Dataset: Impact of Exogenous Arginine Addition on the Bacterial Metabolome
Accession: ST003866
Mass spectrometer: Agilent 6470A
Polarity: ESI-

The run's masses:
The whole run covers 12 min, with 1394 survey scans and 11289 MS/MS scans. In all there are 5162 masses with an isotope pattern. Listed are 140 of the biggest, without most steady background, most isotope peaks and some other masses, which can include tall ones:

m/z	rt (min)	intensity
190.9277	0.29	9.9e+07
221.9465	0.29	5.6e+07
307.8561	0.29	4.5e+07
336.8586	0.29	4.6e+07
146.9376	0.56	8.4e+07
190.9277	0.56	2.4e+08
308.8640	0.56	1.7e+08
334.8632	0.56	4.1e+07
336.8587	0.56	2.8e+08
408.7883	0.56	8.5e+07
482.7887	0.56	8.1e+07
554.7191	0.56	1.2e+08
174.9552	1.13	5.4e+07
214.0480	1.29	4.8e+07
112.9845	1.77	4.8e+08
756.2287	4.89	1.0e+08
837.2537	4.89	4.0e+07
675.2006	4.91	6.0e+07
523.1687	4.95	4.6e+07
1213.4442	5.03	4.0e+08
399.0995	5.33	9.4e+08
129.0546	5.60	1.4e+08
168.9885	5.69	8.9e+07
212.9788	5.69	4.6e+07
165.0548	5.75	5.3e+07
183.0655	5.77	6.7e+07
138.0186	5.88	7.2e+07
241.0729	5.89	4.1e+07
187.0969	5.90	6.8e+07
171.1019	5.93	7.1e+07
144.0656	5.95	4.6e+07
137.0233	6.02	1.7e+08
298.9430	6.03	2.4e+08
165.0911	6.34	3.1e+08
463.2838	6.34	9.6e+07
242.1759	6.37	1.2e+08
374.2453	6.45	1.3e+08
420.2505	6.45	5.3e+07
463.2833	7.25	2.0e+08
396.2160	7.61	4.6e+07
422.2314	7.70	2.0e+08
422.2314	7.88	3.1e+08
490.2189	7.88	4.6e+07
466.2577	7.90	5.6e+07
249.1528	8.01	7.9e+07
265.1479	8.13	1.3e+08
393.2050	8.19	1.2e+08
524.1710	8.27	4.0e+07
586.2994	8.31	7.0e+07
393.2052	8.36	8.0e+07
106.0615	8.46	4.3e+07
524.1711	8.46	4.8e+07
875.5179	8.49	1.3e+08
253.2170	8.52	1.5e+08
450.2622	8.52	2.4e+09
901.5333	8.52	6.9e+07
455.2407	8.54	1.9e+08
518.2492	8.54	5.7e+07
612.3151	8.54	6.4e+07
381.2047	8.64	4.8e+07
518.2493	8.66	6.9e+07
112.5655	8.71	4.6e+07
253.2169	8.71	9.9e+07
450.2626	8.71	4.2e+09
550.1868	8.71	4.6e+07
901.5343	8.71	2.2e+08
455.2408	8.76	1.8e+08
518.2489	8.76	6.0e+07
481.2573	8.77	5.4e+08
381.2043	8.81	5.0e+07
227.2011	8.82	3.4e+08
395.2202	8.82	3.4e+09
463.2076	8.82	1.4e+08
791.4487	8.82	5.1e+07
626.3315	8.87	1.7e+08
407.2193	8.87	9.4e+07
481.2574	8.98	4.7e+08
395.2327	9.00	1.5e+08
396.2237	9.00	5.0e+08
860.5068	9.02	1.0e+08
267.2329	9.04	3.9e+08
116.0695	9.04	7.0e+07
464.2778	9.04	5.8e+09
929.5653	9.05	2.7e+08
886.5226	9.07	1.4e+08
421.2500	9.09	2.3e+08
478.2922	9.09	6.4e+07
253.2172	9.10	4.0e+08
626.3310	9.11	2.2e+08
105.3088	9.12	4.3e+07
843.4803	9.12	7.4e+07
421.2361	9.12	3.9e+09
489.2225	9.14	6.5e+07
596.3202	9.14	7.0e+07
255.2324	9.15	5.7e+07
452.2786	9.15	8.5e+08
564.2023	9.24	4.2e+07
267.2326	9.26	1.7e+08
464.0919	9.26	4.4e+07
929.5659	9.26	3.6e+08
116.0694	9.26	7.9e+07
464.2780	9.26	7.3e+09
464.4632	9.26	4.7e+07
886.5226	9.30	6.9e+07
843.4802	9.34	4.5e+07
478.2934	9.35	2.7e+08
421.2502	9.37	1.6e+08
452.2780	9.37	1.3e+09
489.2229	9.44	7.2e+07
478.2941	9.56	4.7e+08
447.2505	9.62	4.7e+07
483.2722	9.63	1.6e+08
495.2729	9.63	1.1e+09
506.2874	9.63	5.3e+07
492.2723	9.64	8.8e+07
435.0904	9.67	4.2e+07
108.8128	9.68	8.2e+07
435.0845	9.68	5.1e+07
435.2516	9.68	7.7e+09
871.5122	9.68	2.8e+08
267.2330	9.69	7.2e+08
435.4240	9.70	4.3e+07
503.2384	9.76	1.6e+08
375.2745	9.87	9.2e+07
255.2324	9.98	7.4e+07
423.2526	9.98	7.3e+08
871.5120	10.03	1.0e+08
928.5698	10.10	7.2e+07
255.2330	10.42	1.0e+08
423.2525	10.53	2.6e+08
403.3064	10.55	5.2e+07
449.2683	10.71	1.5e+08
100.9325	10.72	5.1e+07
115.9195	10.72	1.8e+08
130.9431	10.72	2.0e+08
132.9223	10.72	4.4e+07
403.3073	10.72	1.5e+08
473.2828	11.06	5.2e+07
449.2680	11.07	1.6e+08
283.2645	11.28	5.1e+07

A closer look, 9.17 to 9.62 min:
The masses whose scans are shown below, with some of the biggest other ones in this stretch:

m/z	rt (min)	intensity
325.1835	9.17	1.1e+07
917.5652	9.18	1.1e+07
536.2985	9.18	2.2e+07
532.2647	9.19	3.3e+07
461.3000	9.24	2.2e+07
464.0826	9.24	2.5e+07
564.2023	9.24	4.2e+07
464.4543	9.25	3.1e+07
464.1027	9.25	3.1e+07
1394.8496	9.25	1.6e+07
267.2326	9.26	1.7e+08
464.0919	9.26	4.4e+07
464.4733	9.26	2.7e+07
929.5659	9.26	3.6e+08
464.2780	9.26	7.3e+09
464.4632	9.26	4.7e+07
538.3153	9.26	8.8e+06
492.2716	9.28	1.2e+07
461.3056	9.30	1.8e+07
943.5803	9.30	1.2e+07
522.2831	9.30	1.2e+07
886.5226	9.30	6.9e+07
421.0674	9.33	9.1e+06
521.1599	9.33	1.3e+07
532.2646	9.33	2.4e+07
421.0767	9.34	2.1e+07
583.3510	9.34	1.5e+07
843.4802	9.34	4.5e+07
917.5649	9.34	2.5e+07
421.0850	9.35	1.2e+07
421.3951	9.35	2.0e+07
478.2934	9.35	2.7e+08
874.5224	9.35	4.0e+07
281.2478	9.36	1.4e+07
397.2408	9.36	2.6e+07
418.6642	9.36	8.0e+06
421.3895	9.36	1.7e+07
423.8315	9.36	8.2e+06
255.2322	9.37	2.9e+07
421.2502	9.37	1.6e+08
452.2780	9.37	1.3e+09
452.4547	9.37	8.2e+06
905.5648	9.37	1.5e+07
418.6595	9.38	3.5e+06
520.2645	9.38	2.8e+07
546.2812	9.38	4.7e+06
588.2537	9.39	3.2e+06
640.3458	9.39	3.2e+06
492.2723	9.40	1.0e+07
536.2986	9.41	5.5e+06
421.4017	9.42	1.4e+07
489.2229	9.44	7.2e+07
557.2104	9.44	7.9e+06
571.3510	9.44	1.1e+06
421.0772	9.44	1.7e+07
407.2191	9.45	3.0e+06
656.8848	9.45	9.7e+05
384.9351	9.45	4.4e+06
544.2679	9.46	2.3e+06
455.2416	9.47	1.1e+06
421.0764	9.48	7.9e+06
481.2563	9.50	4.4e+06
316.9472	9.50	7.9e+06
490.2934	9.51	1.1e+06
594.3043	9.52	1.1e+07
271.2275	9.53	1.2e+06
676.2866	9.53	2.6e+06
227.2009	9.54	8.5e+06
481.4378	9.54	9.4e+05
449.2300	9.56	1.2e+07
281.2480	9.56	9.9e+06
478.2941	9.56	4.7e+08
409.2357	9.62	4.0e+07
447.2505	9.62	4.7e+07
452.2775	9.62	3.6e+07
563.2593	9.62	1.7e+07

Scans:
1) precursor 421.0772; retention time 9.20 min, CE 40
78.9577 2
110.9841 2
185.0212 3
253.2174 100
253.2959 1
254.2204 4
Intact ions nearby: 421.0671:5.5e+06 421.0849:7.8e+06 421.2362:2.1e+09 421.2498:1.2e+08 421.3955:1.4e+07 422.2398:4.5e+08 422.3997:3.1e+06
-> Likely multiply charged ion. Another ion of the same compound would help confirm this. (p = 0.90)

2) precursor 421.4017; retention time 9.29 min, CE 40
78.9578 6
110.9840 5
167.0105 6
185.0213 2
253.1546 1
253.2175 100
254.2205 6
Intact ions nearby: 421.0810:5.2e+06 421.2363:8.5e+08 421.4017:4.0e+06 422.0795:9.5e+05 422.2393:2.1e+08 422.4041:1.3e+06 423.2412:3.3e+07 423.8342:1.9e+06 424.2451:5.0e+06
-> Likely formula C28H54O2 ([M-H]-, ion C28H53O2-). (p = 0.72) Class: Fatty Acyls. A better scan would help confirm this. The spectrum may be mixed.
Fragment ions:
m/z 253.2175 C16H29O2-
Candidates for C28H54O2 [M-H]-, with the chance of each:
dodecyl hexadec-11-enoate, CCCCC=CCCCCCCCCCC(=O)OCCCCCCCCCCCC 26%
something else 74%

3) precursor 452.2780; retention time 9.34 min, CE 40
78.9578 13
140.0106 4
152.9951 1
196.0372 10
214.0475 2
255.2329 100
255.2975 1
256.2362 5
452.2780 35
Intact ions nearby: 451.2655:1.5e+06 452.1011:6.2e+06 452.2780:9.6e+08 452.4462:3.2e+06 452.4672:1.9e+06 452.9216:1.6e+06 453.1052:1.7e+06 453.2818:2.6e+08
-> Fragments are those of a lysophosphatidylethanolamine. Mass fits LPE 16:0, C21H44NO7P, as [M-H]-.
Fragment ions:
m/z 452.2780 C21H43NO7P- precursor
m/z 255.2329 C16H31O2-
m/z 196.0372 C5H11NO5P-
m/z 140.0106 C2H7NO4P-
m/z 78.9578 O3P-

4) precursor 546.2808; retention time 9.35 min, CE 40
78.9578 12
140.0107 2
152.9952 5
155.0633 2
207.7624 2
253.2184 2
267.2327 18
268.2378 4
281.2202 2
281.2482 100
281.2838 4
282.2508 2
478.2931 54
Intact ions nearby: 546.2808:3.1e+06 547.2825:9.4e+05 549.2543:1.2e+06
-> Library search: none. Formula candidates: C26H45NO9P- 0.56. If right, neutral C26H46NO9P, [M-H]-. If C26H45NO9P-: fragments: 281.2838 C19H37O-, 281.2482 C18H33O2-, 267.2327 C17H31O2-, 152.9952 C3H6O5P-, 78.9578 O3P-.

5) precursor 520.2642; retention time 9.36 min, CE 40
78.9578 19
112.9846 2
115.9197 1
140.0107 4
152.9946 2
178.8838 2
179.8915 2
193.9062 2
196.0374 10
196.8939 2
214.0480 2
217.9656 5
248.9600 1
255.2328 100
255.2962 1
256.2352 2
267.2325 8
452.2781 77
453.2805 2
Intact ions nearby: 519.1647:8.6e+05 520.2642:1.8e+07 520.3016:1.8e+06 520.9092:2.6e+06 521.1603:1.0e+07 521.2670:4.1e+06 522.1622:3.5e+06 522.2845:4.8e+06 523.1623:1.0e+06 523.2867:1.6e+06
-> Appears at about the same time as scan 3, and the two masses fit one molecule, C21H44NO7P, as [M-H]- there and [M-H+HCOONa]- here. Probably LPE 16:0, C21H44NO7P, as [M-H+HCOONa]-. Another ion of the same compound would help confirm this. (p = 0.72).
Fragment ions:
m/z 452.2781 C21H43NO7P- (CHNaO2 lost)
m/z 267.2325 C17H31O2-
m/z 255.2328 C16H31O2-
m/z 78.9578 O3P-

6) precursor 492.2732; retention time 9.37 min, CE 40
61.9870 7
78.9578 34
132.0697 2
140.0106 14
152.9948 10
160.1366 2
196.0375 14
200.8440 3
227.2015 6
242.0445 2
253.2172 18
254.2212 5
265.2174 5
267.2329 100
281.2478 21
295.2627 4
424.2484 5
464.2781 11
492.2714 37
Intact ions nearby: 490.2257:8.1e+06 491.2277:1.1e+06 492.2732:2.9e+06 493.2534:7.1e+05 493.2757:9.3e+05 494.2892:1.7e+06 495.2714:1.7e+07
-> Tentatively CCCCCCC=CCCCCCCCC(=O)OCC(O)COP(=O)(O)OCCNC(C)=O or a related isomer (C23H44NO8P, [M-H]-). (p = 0.51). Class: Glycerophospholipids. A better scan would help confirm this.
Fragment ions:
m/z 492.2714 C23H43NO8P- precursor
m/z 464.2781 C22H43NO7P- (CO lost)
m/z 281.2478 C18H33O2-
m/z 267.2329 C17H31O2-
m/z 265.2174 C17H29O2-
m/z 253.2172 C16H29O2-
m/z 227.2015 C14H27O2-
m/z 196.0375 C5H11NO5P-
m/z 152.9948 C3H6O5P-
m/z 140.0106 C2H7NO4P-
m/z 78.9578 O3P-

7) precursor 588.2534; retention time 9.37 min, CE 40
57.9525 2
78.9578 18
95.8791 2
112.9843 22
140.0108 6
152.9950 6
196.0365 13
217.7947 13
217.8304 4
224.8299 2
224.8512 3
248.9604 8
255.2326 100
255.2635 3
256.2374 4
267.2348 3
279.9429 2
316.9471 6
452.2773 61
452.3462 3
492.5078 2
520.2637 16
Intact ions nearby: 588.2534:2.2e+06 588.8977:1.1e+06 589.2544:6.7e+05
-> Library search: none. Formula candidates: C22H43N3O13P- 0.16.

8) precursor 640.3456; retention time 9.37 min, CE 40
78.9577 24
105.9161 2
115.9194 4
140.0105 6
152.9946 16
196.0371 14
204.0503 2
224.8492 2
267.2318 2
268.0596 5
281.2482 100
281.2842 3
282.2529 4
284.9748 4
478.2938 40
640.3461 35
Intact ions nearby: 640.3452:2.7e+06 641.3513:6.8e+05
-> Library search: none. Formula candidates: C29H55NO12P- 0.77. If right, neutral C29H56NO12P, [M-H]-. If C29H55NO12P-: fragment formulas: 478.2938 C23H45NO7P-, 281.2482 C18H33O2-, 268.0596 C15H10NO4-, 196.0371 C5H11NO5P-, 152.9946 C3H6O5P-, 140.0105 C2H7NO4P-, 78.9577 O3P-. Mass differences fit C6H10O5 to 478.2938.

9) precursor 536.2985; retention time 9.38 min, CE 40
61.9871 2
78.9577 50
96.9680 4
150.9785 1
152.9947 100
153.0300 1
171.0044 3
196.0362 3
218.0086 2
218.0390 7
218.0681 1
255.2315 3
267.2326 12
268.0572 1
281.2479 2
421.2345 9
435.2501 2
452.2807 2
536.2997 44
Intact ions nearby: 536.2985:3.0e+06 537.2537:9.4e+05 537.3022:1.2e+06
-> Probably LPS 19:1, C25H48NO9P, as [M-H]-. (p = 0.85).
Fragment ions:
m/z 536.2997 C25H47NO9P- precursor
m/z 421.2345 C20H38O7P-
m/z 267.2326 C17H31O2-
m/z 152.9947 C3H6O5P-
m/z 78.9577 O3P-

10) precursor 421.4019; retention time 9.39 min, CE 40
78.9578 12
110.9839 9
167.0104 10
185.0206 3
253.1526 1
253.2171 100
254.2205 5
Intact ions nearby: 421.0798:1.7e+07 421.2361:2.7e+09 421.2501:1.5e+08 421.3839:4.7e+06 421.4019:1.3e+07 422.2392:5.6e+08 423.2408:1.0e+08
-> Likely formula C28H54O2 ([M-H]-, ion C28H53O2-). (p = 0.72) Class: Fatty Acyls. A better scan would help confirm this. The spectrum may be mixed.
Fragment ions:
m/z 253.2171 C16H29O2-
Candidates for C28H54O2 [M-H]-, with the chance of each:
dodecyl hexadec-11-enoate, CCCCC=CCCCCCCCCCC(=O)OCCCCCCCCCCCC 26%
something else 74%

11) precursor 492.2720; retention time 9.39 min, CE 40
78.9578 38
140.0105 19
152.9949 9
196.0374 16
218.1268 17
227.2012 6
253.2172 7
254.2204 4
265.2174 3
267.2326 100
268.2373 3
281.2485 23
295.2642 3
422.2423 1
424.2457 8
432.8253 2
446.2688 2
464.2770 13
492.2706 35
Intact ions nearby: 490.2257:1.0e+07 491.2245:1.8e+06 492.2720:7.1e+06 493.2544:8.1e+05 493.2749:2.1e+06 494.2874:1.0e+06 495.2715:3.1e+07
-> Tentatively CCCCCCC=CCCCCCCCC(=O)OCC(O)COP(=O)(O)OCCNC(C)=O or a related isomer (C23H44NO8P, [M-H]-). (p = 0.50). Class: Glycerophospholipids.
Fragment ions:
m/z 492.2706 C23H43NO8P- precursor
m/z 464.2770 C22H43NO7P- (CO lost)
m/z 424.2457 C19H39NO7P- (C4H4O lost)
m/z 281.2485 C18H33O2-
m/z 267.2326 C17H31O2-
m/z 253.2172 C16H29O2-
m/z 227.2012 C14H27O2-
m/z 196.0374 C5H11NO5P-
m/z 152.9949 C3H6O5P-
m/z 140.0105 C2H7NO4P-
m/z 78.9578 O3P-

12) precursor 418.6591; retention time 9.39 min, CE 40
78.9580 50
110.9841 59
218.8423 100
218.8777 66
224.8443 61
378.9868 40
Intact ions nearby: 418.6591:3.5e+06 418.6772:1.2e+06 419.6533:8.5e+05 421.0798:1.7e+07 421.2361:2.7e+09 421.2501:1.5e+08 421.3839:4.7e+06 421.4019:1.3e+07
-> Likely inorganic or metal-containing ion. (p = 0.65)

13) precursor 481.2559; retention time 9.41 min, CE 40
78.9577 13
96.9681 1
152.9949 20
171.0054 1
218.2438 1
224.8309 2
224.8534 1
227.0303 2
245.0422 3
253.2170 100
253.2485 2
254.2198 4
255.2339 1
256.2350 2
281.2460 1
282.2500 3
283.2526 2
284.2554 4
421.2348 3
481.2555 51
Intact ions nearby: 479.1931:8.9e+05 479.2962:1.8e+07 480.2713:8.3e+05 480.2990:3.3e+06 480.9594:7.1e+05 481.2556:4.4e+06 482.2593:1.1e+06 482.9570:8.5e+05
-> lysophosphatidylglycerol; LPG 16:1; C22H43O9P; [M-H]-.
Fragment ions:
m/z 481.2555 C22H42O9P- precursor
m/z 253.2170 C16H29O2-
m/z 152.9949 C3H6O5P-
m/z 78.9577 O3P-

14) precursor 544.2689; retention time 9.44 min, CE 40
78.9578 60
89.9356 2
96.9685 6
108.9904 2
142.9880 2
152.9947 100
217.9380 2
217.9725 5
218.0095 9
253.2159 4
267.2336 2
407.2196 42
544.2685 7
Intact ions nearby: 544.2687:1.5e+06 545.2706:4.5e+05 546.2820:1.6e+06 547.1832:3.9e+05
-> [M-H]- of LPS 20:4, C26H44NO9P. (p = 0.91).
Fragment ions:
m/z 544.2685 C26H43NO9P- precursor
m/z 407.2196 C19H36O7P-
m/z 253.2159 C16H29O2-
m/z 152.9947 C3H6O5P-
m/z 96.9685 H2O4P-
m/z 78.9578 O3P-

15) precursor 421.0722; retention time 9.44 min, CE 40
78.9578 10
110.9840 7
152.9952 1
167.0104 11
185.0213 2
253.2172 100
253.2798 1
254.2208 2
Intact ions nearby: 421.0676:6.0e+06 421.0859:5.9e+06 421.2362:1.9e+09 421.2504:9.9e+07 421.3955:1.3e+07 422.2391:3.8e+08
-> Likely multiply charged ion. Another ion of the same compound would help confirm this. (p = 0.90)

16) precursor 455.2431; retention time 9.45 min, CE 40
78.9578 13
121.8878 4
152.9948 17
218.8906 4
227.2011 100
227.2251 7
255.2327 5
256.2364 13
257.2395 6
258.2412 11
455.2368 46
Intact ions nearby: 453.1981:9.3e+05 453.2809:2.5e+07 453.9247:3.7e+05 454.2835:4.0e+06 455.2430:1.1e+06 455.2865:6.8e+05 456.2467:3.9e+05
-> The ion is C20H40O9P-. (p = 1.00). Class: Glycerophospholipids.
Fragment ions:
m/z 455.2368 C20H40O9P- precursor
m/z 255.2327 C16H31O2-
m/z 227.2011 C14H27O2-
m/z 152.9948 C3H6O5P-
m/z 78.9578 O3P-

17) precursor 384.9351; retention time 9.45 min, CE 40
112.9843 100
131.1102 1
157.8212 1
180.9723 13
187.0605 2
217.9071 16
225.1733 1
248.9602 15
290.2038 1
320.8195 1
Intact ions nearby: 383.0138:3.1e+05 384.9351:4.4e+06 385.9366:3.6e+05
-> Reads as salt cluster ion (C6O6F9Na2-). (p = 0.96)

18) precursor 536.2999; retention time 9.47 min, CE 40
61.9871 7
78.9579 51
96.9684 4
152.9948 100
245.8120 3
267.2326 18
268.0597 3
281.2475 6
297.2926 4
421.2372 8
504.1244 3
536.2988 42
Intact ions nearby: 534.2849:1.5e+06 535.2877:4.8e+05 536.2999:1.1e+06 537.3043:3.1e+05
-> The ion is C25H47NO9P-. (p = 1.00). Class: Glycerophospholipids.
Fragment ions:
m/z 536.2988 C25H47NO9P- precursor
m/z 281.2475 C18H33O2-
m/z 267.2326 C17H31O2-
m/z 152.9948 C3H6O5P-
m/z 96.9684 H2O4P-
m/z 78.9579 O3P-

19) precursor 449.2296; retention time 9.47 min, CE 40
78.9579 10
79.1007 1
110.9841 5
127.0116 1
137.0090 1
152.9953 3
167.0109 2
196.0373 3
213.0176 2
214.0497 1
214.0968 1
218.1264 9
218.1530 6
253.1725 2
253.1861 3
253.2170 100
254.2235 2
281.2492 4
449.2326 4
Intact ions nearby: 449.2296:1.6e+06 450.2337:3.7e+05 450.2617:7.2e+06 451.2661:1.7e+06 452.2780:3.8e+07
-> The ion is C21H38O8P-. (p = 0.96). Class: Glycerophospholipids.
Fragment ions:
m/z 449.2326 C21H38O8P- precursor
m/z 253.2170 C16H29O2-
m/z 110.9841 CH4O4P-
m/z 78.9579 O3P-

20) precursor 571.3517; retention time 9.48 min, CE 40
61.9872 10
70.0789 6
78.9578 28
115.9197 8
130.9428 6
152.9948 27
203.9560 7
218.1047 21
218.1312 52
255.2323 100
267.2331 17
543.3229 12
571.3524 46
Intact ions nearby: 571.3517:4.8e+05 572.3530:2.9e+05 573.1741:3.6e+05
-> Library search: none. Formula candidates: C29H52N2O7P- 0.12.

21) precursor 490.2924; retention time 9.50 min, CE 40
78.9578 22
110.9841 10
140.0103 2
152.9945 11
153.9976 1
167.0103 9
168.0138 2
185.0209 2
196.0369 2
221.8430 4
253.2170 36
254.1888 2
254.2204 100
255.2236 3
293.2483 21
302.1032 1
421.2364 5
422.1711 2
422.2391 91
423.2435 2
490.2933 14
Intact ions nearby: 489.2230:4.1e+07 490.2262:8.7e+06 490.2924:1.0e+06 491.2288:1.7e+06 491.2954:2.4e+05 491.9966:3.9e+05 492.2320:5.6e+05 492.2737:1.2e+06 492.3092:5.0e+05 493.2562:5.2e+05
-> Ion formula probably C24H45NO7P-. Another ion of the same compound would help confirm this. (p = 0.88) The spectrum may be mixed.
Fragment ions:
m/z 490.2933 C24H45NO7P- precursor
m/z 293.2483 C19H33O2-
m/z 253.2170 C16H29O2-
m/z 167.0103 C4H8O5P-
m/z 152.9945 C3H6O5P-
m/z 110.9841 CH4O4P-
m/z 78.9578 O3P-

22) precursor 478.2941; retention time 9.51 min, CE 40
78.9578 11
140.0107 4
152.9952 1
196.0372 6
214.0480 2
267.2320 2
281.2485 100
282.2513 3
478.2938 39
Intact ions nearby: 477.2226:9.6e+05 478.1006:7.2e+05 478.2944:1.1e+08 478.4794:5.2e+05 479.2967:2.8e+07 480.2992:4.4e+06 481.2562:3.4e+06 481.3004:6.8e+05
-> Fragments are those of a lysophosphatidylethanolamine. Mass fits LPE 18:1, C23H46NO7P, as [M-H]-. The chain is known only by its carbons and double bonds.
Fragment ions:
m/z 478.2938 C23H45NO7P- precursor
m/z 281.2485 C18H33O2-
m/z 196.0372 C5H11NO5P-
m/z 78.9578 O3P-

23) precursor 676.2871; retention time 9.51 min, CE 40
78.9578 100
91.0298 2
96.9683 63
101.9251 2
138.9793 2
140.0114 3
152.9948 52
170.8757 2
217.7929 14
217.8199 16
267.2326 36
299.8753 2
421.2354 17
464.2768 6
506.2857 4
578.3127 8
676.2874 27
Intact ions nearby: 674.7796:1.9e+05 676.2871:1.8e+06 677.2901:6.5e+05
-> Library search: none. Formula candidates: C34H47NO11P- 0.36.

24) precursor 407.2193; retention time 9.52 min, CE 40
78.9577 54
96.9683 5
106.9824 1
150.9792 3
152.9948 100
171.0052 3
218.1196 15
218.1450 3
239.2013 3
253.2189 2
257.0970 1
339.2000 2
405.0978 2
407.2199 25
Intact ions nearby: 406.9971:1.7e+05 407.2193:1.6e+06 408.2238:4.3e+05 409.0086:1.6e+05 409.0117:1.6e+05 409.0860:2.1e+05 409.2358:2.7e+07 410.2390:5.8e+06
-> The ion is C19H36O7P-. (p = 1.00). Class: Glycerophospholipids. Possibly formed in the source.
Fragment ions:
m/z 407.2199 C19H36O7P- precursor
m/z 152.9948 C3H6O5P-
m/z 96.9683 H2O4P-
m/z 78.9577 O3P-

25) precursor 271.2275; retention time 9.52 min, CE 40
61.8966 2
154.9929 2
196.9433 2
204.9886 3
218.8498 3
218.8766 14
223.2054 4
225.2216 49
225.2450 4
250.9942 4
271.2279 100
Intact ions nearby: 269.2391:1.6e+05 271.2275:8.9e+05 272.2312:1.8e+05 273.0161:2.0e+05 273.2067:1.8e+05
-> Ion formula probably C16H31O3-. Another ion of the same compound would help confirm this. (p = 0.72).
Fragment ions:
m/z 271.2279 C16H31O3- precursor
m/z 225.2216 C15H29O- (CH2O2 lost)
m/z 223.2054 C15H27O- (CH4O2 lost)

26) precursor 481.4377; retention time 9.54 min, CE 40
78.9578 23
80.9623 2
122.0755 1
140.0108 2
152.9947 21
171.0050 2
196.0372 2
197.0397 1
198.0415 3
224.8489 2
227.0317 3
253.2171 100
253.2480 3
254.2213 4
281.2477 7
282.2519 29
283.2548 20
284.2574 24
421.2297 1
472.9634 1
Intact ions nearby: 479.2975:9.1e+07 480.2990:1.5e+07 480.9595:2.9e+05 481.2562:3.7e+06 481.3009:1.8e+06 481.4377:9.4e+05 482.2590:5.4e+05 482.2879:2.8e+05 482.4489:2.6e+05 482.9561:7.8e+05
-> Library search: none. Formula candidates: C29H57N2O3- 0.24. The spectrum may be mixed.

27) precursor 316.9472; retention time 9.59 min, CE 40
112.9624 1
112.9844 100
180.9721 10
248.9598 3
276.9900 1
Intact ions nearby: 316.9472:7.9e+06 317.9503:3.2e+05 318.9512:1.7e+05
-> Reads as salt cluster ion (C5HO6F6Na2-). (p = 0.95)

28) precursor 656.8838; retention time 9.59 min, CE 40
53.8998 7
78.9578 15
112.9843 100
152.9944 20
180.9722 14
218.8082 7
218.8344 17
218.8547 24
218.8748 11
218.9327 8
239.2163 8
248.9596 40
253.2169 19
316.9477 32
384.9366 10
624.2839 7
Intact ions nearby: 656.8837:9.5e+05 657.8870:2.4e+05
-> Likely inorganic or metal-containing ion. (p = 0.80)

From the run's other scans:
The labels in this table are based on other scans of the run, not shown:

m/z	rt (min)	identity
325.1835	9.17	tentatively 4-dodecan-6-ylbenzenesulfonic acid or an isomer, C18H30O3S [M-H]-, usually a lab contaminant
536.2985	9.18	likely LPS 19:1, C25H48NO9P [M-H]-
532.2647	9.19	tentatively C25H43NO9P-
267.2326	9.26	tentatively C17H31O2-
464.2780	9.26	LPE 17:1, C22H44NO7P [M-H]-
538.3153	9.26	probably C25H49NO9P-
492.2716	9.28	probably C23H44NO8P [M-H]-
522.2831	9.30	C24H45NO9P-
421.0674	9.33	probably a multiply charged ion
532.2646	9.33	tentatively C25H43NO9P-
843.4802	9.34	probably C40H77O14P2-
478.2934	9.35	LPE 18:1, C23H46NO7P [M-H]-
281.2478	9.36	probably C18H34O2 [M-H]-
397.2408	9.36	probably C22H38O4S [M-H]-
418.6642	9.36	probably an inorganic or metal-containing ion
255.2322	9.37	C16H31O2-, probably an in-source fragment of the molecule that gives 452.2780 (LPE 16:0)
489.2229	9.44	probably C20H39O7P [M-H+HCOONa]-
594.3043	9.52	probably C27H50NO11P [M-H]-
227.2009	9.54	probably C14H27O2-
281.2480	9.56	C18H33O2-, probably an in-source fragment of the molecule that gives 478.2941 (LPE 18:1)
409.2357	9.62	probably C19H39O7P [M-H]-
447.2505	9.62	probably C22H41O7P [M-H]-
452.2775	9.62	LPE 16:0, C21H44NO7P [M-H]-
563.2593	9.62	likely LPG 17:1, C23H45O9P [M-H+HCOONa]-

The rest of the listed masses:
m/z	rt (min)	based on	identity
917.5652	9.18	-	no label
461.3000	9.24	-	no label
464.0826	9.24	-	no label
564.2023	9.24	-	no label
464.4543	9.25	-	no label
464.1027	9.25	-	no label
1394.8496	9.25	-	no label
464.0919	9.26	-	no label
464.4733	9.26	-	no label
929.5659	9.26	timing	probably [2M-H]- of the molecule that gives 464.2780 (LPE 17:1)
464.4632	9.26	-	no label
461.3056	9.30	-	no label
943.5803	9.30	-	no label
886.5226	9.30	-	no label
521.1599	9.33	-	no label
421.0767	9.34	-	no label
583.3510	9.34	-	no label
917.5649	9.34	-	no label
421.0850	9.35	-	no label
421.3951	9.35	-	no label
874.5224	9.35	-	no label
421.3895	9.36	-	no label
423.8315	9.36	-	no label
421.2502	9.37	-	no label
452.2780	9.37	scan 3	LPE 16:0, C21H44NO7P [M-H]-
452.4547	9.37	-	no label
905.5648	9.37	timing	probably [2M-H]- of the molecule that gives 452.2780 (LPE 16:0)
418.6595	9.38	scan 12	probably an inorganic or metal-containing ion
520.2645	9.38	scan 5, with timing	probably [M-H+HCOONa]- of the molecule that gives 452.2780 (LPE 16:0)
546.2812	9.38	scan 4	no label
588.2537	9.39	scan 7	no label
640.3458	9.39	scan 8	no label
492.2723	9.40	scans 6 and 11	tentatively CCCCCCC=CCCCCCCCC(=O)OCC(O)COP(=O)(O)OCCNC(C)=O or an isomer, C23H44NO8P [M-H]-
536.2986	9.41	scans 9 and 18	likely LPS 19:1, C25H48NO9P [M-H]-
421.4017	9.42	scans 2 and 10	probably C28H54O2 [M-H]- (the spectrum may be mixed)
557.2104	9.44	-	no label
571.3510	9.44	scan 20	no label
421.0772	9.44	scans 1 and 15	probably a multiply charged ion
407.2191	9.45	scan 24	C19H36O7P-
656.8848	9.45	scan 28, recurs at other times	probably an inorganic or metal-containing ion (perhaps background, or a peak's tail)
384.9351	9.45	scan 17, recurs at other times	probably a salt cluster ion (perhaps background, or a peak's tail)
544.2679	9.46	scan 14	LPS 20:4, C26H44NO9P [M-H]-
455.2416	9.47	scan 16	C20H40O9P-
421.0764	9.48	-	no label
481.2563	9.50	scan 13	LPG 16:1, C22H43O9P [M-H]-
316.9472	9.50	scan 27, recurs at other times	probably a salt cluster ion (perhaps background, or a peak's tail)
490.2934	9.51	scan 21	tentatively C24H45NO7P- (the spectrum may be mixed)
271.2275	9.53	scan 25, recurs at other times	tentatively C16H31O3- (perhaps background, or a peak's tail)
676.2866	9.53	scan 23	no label
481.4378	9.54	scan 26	no label
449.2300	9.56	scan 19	C21H38O8P-
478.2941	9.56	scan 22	LPE 18:1, C23H46NO7P [M-H]-

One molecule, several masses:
- At 9.26 min, 2 masses probably come from one molecule, LPE 17:1 (C22H44NO7P): 464.2780 [M-H]- and 929.5659 [2M-H]-.
- At 9.37 min, 4 masses probably come from one molecule, LPE 16:0 (C21H44NO7P): 452.2780 [M-H]-, 520.2645 [M-H+HCOONa]-, 905.5648 [2M-H]- and 255.2322 fragment.
- At 9.56 min, 2 masses probably come from one molecule, LPE 18:1 (C23H46NO7P): 478.2941 [M-H]- and 281.2480 fragment.